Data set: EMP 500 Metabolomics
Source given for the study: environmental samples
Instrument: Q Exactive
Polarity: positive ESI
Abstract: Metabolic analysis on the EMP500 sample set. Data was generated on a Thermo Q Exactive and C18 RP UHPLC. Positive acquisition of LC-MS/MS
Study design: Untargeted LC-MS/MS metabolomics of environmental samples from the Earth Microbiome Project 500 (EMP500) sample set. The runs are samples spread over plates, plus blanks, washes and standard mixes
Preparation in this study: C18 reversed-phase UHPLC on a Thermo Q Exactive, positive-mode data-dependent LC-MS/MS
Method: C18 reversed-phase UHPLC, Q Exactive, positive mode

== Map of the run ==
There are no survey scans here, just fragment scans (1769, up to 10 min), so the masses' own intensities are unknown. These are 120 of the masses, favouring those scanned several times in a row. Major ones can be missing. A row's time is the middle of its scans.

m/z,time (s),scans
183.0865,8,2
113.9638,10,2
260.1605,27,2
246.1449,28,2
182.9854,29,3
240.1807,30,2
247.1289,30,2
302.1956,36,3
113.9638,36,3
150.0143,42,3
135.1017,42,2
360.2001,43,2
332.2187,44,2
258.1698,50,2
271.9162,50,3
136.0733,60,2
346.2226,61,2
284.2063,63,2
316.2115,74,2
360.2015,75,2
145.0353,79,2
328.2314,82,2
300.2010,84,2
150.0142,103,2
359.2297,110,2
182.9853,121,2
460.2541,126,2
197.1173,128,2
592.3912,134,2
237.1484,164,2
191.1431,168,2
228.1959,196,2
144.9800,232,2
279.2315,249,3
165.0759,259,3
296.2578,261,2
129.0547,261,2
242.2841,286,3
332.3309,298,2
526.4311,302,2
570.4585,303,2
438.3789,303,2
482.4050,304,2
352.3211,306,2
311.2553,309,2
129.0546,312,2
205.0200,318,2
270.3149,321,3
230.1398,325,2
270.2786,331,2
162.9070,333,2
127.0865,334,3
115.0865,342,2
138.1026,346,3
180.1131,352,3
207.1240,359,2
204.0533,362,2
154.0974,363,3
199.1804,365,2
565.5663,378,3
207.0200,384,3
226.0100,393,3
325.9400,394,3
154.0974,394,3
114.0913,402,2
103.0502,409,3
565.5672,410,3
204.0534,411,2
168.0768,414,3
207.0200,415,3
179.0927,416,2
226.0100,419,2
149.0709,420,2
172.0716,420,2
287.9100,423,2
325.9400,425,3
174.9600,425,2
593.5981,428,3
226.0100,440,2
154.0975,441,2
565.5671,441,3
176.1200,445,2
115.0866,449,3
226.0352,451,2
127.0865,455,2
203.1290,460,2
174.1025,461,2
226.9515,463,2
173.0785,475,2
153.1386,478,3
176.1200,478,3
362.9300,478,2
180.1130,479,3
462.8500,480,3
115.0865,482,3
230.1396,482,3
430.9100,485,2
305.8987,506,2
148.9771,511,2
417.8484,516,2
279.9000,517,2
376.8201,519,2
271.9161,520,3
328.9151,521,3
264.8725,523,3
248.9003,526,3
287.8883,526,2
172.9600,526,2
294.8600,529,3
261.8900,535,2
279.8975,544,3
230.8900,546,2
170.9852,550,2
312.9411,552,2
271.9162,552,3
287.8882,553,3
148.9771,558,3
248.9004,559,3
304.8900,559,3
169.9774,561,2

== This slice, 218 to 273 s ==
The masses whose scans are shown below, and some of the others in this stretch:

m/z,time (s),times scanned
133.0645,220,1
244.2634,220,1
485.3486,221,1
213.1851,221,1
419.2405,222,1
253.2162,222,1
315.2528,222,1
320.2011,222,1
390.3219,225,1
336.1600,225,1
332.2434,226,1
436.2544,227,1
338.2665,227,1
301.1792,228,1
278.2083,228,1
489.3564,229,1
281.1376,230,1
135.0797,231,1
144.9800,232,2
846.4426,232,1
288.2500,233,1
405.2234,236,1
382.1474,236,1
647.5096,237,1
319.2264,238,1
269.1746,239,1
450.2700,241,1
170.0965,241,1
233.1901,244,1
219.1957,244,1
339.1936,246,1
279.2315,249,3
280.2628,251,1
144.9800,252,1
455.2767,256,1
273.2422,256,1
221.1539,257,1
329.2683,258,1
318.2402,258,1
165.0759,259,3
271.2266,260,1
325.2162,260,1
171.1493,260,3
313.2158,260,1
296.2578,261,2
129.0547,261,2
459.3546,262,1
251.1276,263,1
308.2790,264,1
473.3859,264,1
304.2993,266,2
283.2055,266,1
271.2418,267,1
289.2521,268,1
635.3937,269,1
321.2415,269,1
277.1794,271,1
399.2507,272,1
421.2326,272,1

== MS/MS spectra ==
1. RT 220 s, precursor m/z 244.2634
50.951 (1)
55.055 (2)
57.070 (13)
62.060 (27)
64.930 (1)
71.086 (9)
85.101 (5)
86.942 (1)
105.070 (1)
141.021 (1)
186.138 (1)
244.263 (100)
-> Ion formula C15H34NO+; adduct and structure open. Confidence 1.00.
Peaks: 55.055 C4H7+; 57.070 C4H9+; 62.060 C2H8NO+; 71.086 C5H11+; 85.101 C6H13+; 244.263 C15H34NO+ (precursor)

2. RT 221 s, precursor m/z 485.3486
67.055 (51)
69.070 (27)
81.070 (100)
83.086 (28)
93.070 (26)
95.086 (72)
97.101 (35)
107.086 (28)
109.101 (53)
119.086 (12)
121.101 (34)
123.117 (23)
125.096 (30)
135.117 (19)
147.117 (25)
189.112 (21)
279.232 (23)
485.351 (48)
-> Ranked ion formulas (unconfirmed): C27H49O7+, score 0.61. If right, neutral C27H48O7, [M+H]+. If C27H49O7+: assigned product ions: 279.232 C18H31O2+, 189.112 C9H17O4+, 147.117 C11H15+, 135.117 C10H15+, 125.096 C8H13O+, 123.117 C9H15+, 121.101 C9H13+, 119.086 C9H11+, 109.101 C8H13+, 107.086 C8H11+, 97.101 C7H13+, 95.086 C7H11+, 93.070 C7H9+, 83.086 C6H11+, 81.070 C6H9+, 69.070 C5H9+, 67.055 C5H7+. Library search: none.

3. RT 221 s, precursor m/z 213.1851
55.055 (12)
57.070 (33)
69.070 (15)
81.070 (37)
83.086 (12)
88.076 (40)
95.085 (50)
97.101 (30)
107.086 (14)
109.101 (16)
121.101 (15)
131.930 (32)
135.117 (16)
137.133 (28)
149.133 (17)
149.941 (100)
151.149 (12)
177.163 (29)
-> Ion C13H25O2+, likely [M+H]+ of C13H24O2; structure open. Confidence 0.84.
Peaks: 55.055 C4H7+; 57.070 C4H9+; 69.070 C5H9+; 81.070 C6H9+; 83.086 C6H11+; 95.085 C7H11+; 97.101 C7H13+; 107.086 C8H11+; 109.101 C8H13+; 135.117 C10H15+; 137.133 C10H17+; 149.133 C11H17+; 151.149 C11H19+; 177.163 C13H21+

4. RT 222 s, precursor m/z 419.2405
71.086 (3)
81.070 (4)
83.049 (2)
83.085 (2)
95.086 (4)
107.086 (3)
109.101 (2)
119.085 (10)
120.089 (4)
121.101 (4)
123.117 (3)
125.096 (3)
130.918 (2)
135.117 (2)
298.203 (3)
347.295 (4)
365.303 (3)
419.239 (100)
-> Ion C22H36NaO6+, likely [M+Na]+ of C22H36O6; structure open. This scan alone may not settle the call. Confidence 0.92.
Peaks: 71.086 C5H11+; 81.070 C6H9+; 83.049 C5H7O+; 83.085 C6H11+; 95.086 C7H11+; 107.086 C8H11+; 109.101 C8H13+; 119.085 C9H11+; 121.101 C9H13+; 123.117 C9H15+; 125.096 C8H13O+; 135.117 C10H15+; 419.239 C22H36NaO6+ (precursor)

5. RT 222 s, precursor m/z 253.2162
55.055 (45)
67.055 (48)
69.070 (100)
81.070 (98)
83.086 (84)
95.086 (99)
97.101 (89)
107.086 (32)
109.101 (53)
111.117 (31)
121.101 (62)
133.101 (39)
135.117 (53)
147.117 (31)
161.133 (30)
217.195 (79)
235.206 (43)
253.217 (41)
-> Ion formula C16H29O2+; adduct and structure open. Confidence 1.00.
Peaks: 55.055 C4H7+; 67.055 C5H7+; 69.070 C5H9+; 81.070 C6H9+; 83.086 C6H11+; 95.086 C7H11+; 97.101 C7H13+; 107.086 C8H11+; 109.101 C8H13+; 111.117 C8H15+; 121.101 C9H13+; 133.101 C10H13+; 135.117 C10H15+; 217.195 C16H25+; 235.206 C16H27O+; 253.217 C16H29O2+ (precursor)

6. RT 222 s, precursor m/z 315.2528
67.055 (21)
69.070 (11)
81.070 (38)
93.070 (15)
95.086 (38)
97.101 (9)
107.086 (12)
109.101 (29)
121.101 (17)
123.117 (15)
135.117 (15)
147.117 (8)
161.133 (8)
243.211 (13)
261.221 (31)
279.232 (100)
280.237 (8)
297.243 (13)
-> Ion C18H35O4+, likely [M+H]+ of C18H34O4; structure open. Confidence 0.81.
Candidates for C18H34O4 [M+H]+, with the chance of each: 18-hydroxy-(9,10)-epoxy-octadecanoate, O=C(O)CCCCCCCC1OC1CCCCCCCCO: 0.10; none of these: 0.90
Peaks: 67.055 C5H7+; 69.070 C5H9+; 81.070 C6H9+; 93.070 C7H9+; 95.086 C7H11+; 97.101 C7H13+; 107.086 C8H11+; 109.101 C8H13+; 121.101 C9H13+; 123.117 C9H15+; 135.117 C10H15+; 147.117 C11H15+; 161.133 C12H17+; 243.211 C18H27+; 261.221 C18H29O+; 279.232 C18H31O2+; 297.243 C18H33O3+

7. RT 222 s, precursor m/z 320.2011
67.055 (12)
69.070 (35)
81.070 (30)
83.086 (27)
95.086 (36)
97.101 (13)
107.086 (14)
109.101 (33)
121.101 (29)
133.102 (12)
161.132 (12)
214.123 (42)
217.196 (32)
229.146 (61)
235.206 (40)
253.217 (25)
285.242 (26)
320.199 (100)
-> Small ions: 161.132 C12H17+, 133.102 C10H13+, 121.101 C9H13+, 109.101 C8H13+, 107.086 C8H11+, 97.101 C7H13+, 95.086 C7H11+, 83.086 C6H11+, 81.070 C6H9+, 69.070 C5H9+, 67.055 C5H7+. No confident formula. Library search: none.

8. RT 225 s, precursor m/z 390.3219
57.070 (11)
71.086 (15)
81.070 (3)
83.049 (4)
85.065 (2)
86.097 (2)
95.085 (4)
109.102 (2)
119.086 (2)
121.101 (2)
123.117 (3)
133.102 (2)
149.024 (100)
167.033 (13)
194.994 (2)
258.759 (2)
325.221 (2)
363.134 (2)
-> Ion C21H44NO5+, likely [M+NH4]+ of C21H40O5; structure open.

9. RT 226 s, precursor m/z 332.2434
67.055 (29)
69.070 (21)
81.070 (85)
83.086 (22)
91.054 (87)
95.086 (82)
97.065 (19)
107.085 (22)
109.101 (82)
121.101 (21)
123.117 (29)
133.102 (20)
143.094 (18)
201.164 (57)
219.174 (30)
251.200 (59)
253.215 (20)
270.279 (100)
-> Ion C17H34NO5+, likely [M+NH4]+ of C17H30O5; structure open. This scan alone may not settle the call. Confidence 0.90.
Peaks: 67.055 C5H7+; 69.070 C5H9+; 81.070 C6H9+; 83.086 C6H11+; 91.054 C7H7+; 95.086 C7H11+; 97.065 C6H9O+; 107.085 C8H11+; 109.101 C8H13+; 121.101 C9H13+; 123.117 C9H15+; 133.102 C10H13+; 201.164 C15H21+; 219.174 C15H23O+; 251.200 C16H27O2+; 253.215 C16H29O2+

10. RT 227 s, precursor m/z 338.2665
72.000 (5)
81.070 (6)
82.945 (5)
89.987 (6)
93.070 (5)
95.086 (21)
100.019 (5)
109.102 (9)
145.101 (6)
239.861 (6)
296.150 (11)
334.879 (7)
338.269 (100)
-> Ion formula probably C18H37NNaO3+. Another ion of the same compound would help confirm this. Confidence 0.85.
Peaks: 81.070 C6H9+; 93.070 C7H9+; 95.086 C7H11+; 109.102 C8H13+; 145.101 C11H13+; 338.269 C18H37NNaO3+ (precursor)

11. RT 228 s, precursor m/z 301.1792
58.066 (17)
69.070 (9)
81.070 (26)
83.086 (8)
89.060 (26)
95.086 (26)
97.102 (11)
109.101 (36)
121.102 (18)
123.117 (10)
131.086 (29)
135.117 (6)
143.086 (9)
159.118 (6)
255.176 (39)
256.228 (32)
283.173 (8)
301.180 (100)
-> Ion C19H25O3+, likely [M+H]+ of C19H24O3; structure open. Confidence 0.78.
Candidates for C19H24O3 [M+H]+, with the chance of each: Angustanoic acid G, CC(=O)c1ccc2c(c1)CCC1C(C)(C(=O)O)CCCC21C: 0.38; none of these: 0.62
Peaks: 69.070 C5H9+; 81.070 C6H9+; 83.086 C6H11+; 95.086 C7H11+; 97.102 C7H13+; 109.101 C8H13+; 121.102 C9H13+; 123.117 C9H15+; 131.086 C10H11+; 135.117 C10H15+; 143.086 C11H11+; 159.118 C12H15+; 301.180 C19H25O3+ (precursor)

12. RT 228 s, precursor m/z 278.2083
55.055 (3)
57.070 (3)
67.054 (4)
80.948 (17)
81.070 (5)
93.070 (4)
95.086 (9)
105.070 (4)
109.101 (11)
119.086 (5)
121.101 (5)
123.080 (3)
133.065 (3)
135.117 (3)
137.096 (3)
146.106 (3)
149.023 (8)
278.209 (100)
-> Ion formula probably C15H29NNaO2+. Another ion of the same compound would help confirm this. Confidence 0.52.
Peaks: 55.055 C4H7+; 57.070 C4H9+; 67.054 C5H7+; 81.070 C6H9+; 93.070 C7H9+; 95.086 C7H11+; 105.070 C8H9+; 109.101 C8H13+; 119.086 C9H11+; 121.101 C9H13+; 123.080 C8H11O+; 135.117 C10H15+; 137.096 C9H13O+; 278.209 C15H29NNaO2+ (precursor)

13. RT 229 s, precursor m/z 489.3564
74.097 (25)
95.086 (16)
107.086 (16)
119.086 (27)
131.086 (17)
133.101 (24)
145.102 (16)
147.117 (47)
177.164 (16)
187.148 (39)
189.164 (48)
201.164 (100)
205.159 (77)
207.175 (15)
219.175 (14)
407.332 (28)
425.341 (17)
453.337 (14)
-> euscaphic acid, CC1CCC2(C(=O)O)CCC3(C)C(=CCC4C5(C)CC(O)C(O)C(C)(C)C5CCC43C)C2C1(C)O or a close isomer (C30H48O5, [M+H]+). Confidence 0.93.
Candidates for C30H48O5 [M+H]+, with the chance of each: euscaphic acid, CC1CCC2(C(=O)O)CCC3(C)C(=CCC4C5(C)CC(O)C(O)C(C)(C)C5CCC43C)C2C1(C)O: 0.49; arjunic acid, CC1(C)CCC2(C(=O)O)CCC3(C)C(=CCC4C5(C)CC(O)C(O)C(C)(C)C5CCC43C)C2C1O: 0.07; CC(C(=O)O)C1(O)CCC2C3=CCC4C5(C)CC(O)C(O)C(C)(C)C5CCC4(C)C3(C)CCC21C: 0.04; CC1(C)CCC2(C(=O)O)CCC3(C)C(=CCC4C5(C)CC(O)C(O)C(C)(C)C5CCC43C)C2(O)C1: 0.04; none of these: 0.36
Peaks: 95.086 C7H11+; 107.086 C8H11+; 119.086 C9H11+; 131.086 C10H11+; 133.101 C10H13+; 145.102 C11H13+; 147.117 C11H15+; 177.164 C13H21+; 187.148 C14H19+; 189.164 C14H21+; 201.164 C15H21+; 205.159 C14H21O+; 207.175 C14H23O+; 219.175 C15H23O+; 407.332 C29H43O+; 425.341 C29H45O2+; 453.337 C30H45O3+

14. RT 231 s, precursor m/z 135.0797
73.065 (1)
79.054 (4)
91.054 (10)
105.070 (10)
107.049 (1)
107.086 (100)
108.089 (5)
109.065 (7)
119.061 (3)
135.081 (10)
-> Ion C9H11O+, likely [M+H]+ of C9H10O; structure open. Confidence 0.88. Likely class: Benzene and substituted derivatives.
Candidates for C9H10O [M+H]+, with the chance of each: 3,4-Dimethylbenzaldehyde, Cc1ccc(C=O)cc1C: 0.15; 2,4-Dimethylbenzaldehyde, Cc1ccc(C=O)c(C)c1: 0.07; 3,5-Dimethylbenzaldehyde, Cc1cc(C)cc(C=O)c1: 0.04; none of these: 0.74
Peaks: 91.054 C7H7+; 105.070 C8H9+; 107.086 C8H11+; 109.065 C7H9O+; 135.081 C9H11O+ (precursor)

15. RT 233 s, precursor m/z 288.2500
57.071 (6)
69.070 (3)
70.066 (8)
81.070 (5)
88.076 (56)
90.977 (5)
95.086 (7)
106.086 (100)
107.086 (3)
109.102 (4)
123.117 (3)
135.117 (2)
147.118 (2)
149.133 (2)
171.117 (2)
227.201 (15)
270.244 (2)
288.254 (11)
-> Small ions: 88.076 C4H10NO+, 70.066 C4H8N+, 57.071 C4H9+. No confident formula. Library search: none.

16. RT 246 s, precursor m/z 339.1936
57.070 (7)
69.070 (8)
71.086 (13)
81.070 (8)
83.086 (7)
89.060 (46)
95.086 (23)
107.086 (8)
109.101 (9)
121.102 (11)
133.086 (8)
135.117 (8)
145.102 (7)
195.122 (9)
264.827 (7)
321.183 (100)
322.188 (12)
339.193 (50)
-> Ion C20H28NaO3+, likely [M+Na]+ of C20H28O3; structure open. Confidence 0.96.
Candidates for C20H28O3 [M+Na]+, with the chance of each: CC(C)c1ccc2c(c1)C(O)CC1C(C)(C(=O)O)CCCC21C: 0.22; CC(C)(O)c1ccc2c(c1)CCC1C(C)(C(=O)O)CCCC21C: 0.06; none of these: 0.72
Peaks: 57.070 C4H9+; 69.070 C5H9+; 71.086 C5H11+; 81.070 C6H9+; 83.086 C6H11+; 95.086 C7H11+; 107.086 C8H11+; 109.101 C8H13+; 121.102 C9H13+; 135.117 C10H15+; 145.102 C11H13+; 321.183 C20H26NaO2+; 339.193 C20H28NaO3+ (precursor)

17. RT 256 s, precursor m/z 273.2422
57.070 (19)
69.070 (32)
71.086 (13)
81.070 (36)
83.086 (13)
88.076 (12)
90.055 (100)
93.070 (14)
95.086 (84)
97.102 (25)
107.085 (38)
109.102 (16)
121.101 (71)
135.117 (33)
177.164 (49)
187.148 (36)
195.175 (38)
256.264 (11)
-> Ion C16H33O3+, likely [M+H]+ of C16H32O3; structure open. Confidence 0.91.
Peaks: 57.070 C4H9+; 69.070 C5H9+; 71.086 C5H11+; 81.070 C6H9+; 83.086 C6H11+; 93.070 C7H9+; 95.086 C7H11+; 97.102 C7H13+; 107.085 C8H11+; 109.102 C8H13+; 121.101 C9H13+; 135.117 C10H15+; 177.164 C13H21+; 195.175 C13H23O+

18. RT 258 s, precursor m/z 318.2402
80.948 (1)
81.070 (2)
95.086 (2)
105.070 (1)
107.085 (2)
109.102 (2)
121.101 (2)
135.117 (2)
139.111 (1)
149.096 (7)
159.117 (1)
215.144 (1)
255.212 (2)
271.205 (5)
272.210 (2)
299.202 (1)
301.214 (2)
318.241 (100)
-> Ion formula C18H33NNaO2+; adduct and structure open. Another ion of the same compound would help confirm this. Confidence 0.93.
Peaks: 81.070 C6H9+; 95.086 C7H11+; 105.070 C8H9+; 107.085 C8H11+; 109.102 C8H13+; 121.101 C9H13+; 135.117 C10H15+; 139.111 C9H15O+; 149.096 C10H13O+; 159.117 C12H15+; 271.205 C17H28NaO+; 301.214 C18H30NaO2+; 318.241 C18H33NNaO2+ (precursor)

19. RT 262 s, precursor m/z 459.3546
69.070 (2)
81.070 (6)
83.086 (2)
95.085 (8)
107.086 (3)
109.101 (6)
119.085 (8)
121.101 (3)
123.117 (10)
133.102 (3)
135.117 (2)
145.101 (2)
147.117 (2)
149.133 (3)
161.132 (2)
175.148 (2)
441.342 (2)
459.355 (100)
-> Ranked ion formulas (unconfirmed): C23H47N4O5+, score 0.72. If right, neutral C23H46N4O5, [M+H]+. If C23H47N4O5+: peaks explained: 441.342 C23H45N4O4+, 175.148 C13H19+, 161.132 C12H17+, 149.133 C11H17+, 147.117 C11H15+, 145.101 C11H13+, 135.117 C10H15+, 133.102 C10H13+, 123.117 C9H15+, 121.101 C9H13+, 119.085 C9H11+, 109.101 C8H13+, 107.086 C8H11+, 95.085 C7H11+, 83.086 C6H11+, 81.070 C6H9+, 69.070 C5H9+. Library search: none.

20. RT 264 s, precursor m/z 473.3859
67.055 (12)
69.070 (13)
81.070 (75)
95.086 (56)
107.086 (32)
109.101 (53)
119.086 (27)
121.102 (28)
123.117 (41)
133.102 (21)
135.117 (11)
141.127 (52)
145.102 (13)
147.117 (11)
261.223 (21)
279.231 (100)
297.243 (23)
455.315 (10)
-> Small ions: 147.117 C11H15+, 145.102 C11H13+, 135.117 C10H15+, 133.102 C10H13+, 123.117 C9H15+, 121.102 C9H13+, 119.086 C9H11+, 109.101 C8H13+, 107.086 C8H11+, 95.086 C7H11+, 81.070 C6H9+, 69.070 C5H9+, 67.055 C5H7+. Ranked ion formulas (unconfirmed): C28H49N4O2+, score 0.15; C27H53O6+, score 0.13. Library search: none. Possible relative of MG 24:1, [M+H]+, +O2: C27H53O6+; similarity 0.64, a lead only.

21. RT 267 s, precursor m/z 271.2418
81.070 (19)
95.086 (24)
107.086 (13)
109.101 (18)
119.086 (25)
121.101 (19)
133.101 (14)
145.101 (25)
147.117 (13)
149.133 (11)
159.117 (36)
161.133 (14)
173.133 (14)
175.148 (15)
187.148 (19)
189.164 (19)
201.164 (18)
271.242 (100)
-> Ion formula C20H31+; adduct and structure open. Confidence 1.00.
Peaks: 81.070 C6H9+; 95.086 C7H11+; 107.086 C8H11+; 109.101 C8H13+; 119.086 C9H11+; 121.101 C9H13+; 133.101 C10H13+; 145.101 C11H13+; 147.117 C11H15+; 149.133 C11H17+; 159.117 C12H15+; 161.133 C12H17+; 173.133 C13H17+; 175.148 C13H19+; 187.148 C14H19+; 189.164 C14H21+; 201.164 C15H21+; 271.242 C20H31+ (precursor)

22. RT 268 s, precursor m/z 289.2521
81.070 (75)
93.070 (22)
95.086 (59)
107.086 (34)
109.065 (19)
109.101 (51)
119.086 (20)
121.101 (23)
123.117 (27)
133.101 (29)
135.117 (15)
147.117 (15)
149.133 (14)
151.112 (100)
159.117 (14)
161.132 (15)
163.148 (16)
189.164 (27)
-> Ion formula C20H33O+; adduct and structure open. Confidence 1.00.
Peaks: 81.070 C6H9+; 93.070 C7H9+; 95.086 C7H11+; 107.086 C8H11+; 109.065 C7H9O+; 109.101 C8H13+; 119.086 C9H11+; 121.101 C9H13+; 123.117 C9H15+; 133.101 C10H13+; 135.117 C10H15+; 147.117 C11H15+; 149.133 C11H17+; 151.112 C10H15O+; 159.117 C12H15+; 161.132 C12H17+; 163.148 C12H19+; 189.164 C14H21+

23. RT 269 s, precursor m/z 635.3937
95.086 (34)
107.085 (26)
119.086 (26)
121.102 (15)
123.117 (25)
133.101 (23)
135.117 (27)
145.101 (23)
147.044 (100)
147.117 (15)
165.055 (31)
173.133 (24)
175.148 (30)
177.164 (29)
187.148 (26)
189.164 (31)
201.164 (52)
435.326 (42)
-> Ion C39H55O7+, likely [M+H]+ of C39H54O7; structure open. Confidence 0.98.
Peaks: 95.086 C7H11+; 107.085 C8H11+; 119.086 C9H11+; 121.102 C9H13+; 123.117 C9H15+; 133.101 C10H13+; 135.117 C10H15+; 145.101 C11H13+; 147.044 C9H7O2+; 147.117 C11H15+; 165.055 C9H9O3+; 173.133 C13H17+; 175.148 C13H19+; 177.164 C13H21+; 187.148 C14H19+; 189.164 C14H21+; 201.164 C15H21+; 435.326 C30H43O2+

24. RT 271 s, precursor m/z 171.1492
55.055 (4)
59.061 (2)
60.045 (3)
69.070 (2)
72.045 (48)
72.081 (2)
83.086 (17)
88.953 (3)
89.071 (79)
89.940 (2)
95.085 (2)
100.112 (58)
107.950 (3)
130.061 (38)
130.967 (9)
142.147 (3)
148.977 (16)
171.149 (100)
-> Ion C9H19N2O+, likely [M+H]+ of C9H18N2O; structure open. Confidence 0.92.
Peaks: 55.055 C4H7+; 72.045 C3H6NO+; 83.086 C6H11+; 89.071 C3H9N2O+; 100.112 C6H14N+; 171.149 C9H19N2O+ (precursor)

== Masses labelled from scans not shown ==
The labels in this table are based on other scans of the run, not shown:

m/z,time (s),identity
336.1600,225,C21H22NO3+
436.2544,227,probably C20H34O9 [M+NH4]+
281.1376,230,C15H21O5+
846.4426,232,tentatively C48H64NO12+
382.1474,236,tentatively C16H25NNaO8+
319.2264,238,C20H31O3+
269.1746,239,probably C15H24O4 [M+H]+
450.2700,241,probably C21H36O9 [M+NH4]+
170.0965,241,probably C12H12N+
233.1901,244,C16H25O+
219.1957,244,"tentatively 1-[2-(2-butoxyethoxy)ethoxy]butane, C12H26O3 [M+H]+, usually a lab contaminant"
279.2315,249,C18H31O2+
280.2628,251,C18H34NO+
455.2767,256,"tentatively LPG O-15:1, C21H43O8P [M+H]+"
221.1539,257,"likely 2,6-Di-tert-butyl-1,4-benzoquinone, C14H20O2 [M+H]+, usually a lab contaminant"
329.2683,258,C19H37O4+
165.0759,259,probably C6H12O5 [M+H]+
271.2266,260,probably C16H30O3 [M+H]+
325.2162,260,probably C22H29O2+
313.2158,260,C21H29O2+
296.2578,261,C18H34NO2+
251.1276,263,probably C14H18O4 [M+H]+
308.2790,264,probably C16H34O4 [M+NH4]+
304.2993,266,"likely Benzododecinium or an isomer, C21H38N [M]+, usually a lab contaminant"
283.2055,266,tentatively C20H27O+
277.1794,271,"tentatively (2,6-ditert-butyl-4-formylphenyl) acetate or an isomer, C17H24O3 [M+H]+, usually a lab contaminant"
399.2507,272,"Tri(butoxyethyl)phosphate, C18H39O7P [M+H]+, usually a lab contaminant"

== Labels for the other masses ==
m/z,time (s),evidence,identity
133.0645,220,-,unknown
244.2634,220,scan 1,C15H34NO+
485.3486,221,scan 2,unknown
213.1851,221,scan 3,probably C13H24O2 [M+H]+
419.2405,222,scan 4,probably C22H36O6 [M+Na]+
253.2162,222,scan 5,C16H29O2+
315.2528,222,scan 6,probably C18H34O4 [M+H]+
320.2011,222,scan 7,unknown
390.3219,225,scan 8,probably C21H40O5 [M+NH4]+
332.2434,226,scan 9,probably C17H30O5 [M+NH4]+
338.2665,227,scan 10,tentatively C18H37NNaO3+
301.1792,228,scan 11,probably C19H24O3 [M+H]+
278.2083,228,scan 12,tentatively C15H29NNaO2+
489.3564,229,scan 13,"euscaphic acid or an isomer, C30H48O5 [M+H]+"
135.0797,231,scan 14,probably C9H10O [M+H]+
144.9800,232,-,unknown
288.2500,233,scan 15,unknown
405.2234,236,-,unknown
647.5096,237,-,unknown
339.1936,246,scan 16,probably C20H28O3 [M+Na]+
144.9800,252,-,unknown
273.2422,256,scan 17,probably C16H32O3 [M+H]+
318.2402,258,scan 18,probably C18H33NNaO2+
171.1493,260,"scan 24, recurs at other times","probably C9H18N2O [M+H]+ (perhaps background, or a peak's tail)"
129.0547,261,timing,probably [M+H-2H2O]+ of the molecule that gives 165.0759 (C6H12O5)
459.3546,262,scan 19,unknown
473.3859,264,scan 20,unknown
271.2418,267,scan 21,C20H31+
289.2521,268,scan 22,C20H33O+
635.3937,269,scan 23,probably C39H54O7 [M+H]+
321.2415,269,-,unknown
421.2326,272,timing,"probably [M+Na]+ of the molecule that gives 399.2507 (Tri(butoxyethyl)phosphate), usually a lab contaminant"

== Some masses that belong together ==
- At 259 s, 2 masses probably come from one molecule, C6H12O5: 165.0759 [M+H]+ and 129.0547 [M+H-2H2O]+.
- At 272 s, 2 masses probably come from one molecule, Tri(butoxyethyl)phosphate (C18H39O7P), usually a lab contaminant: 399.2507 [M+H]+ and 421.2326 [M+Na]+.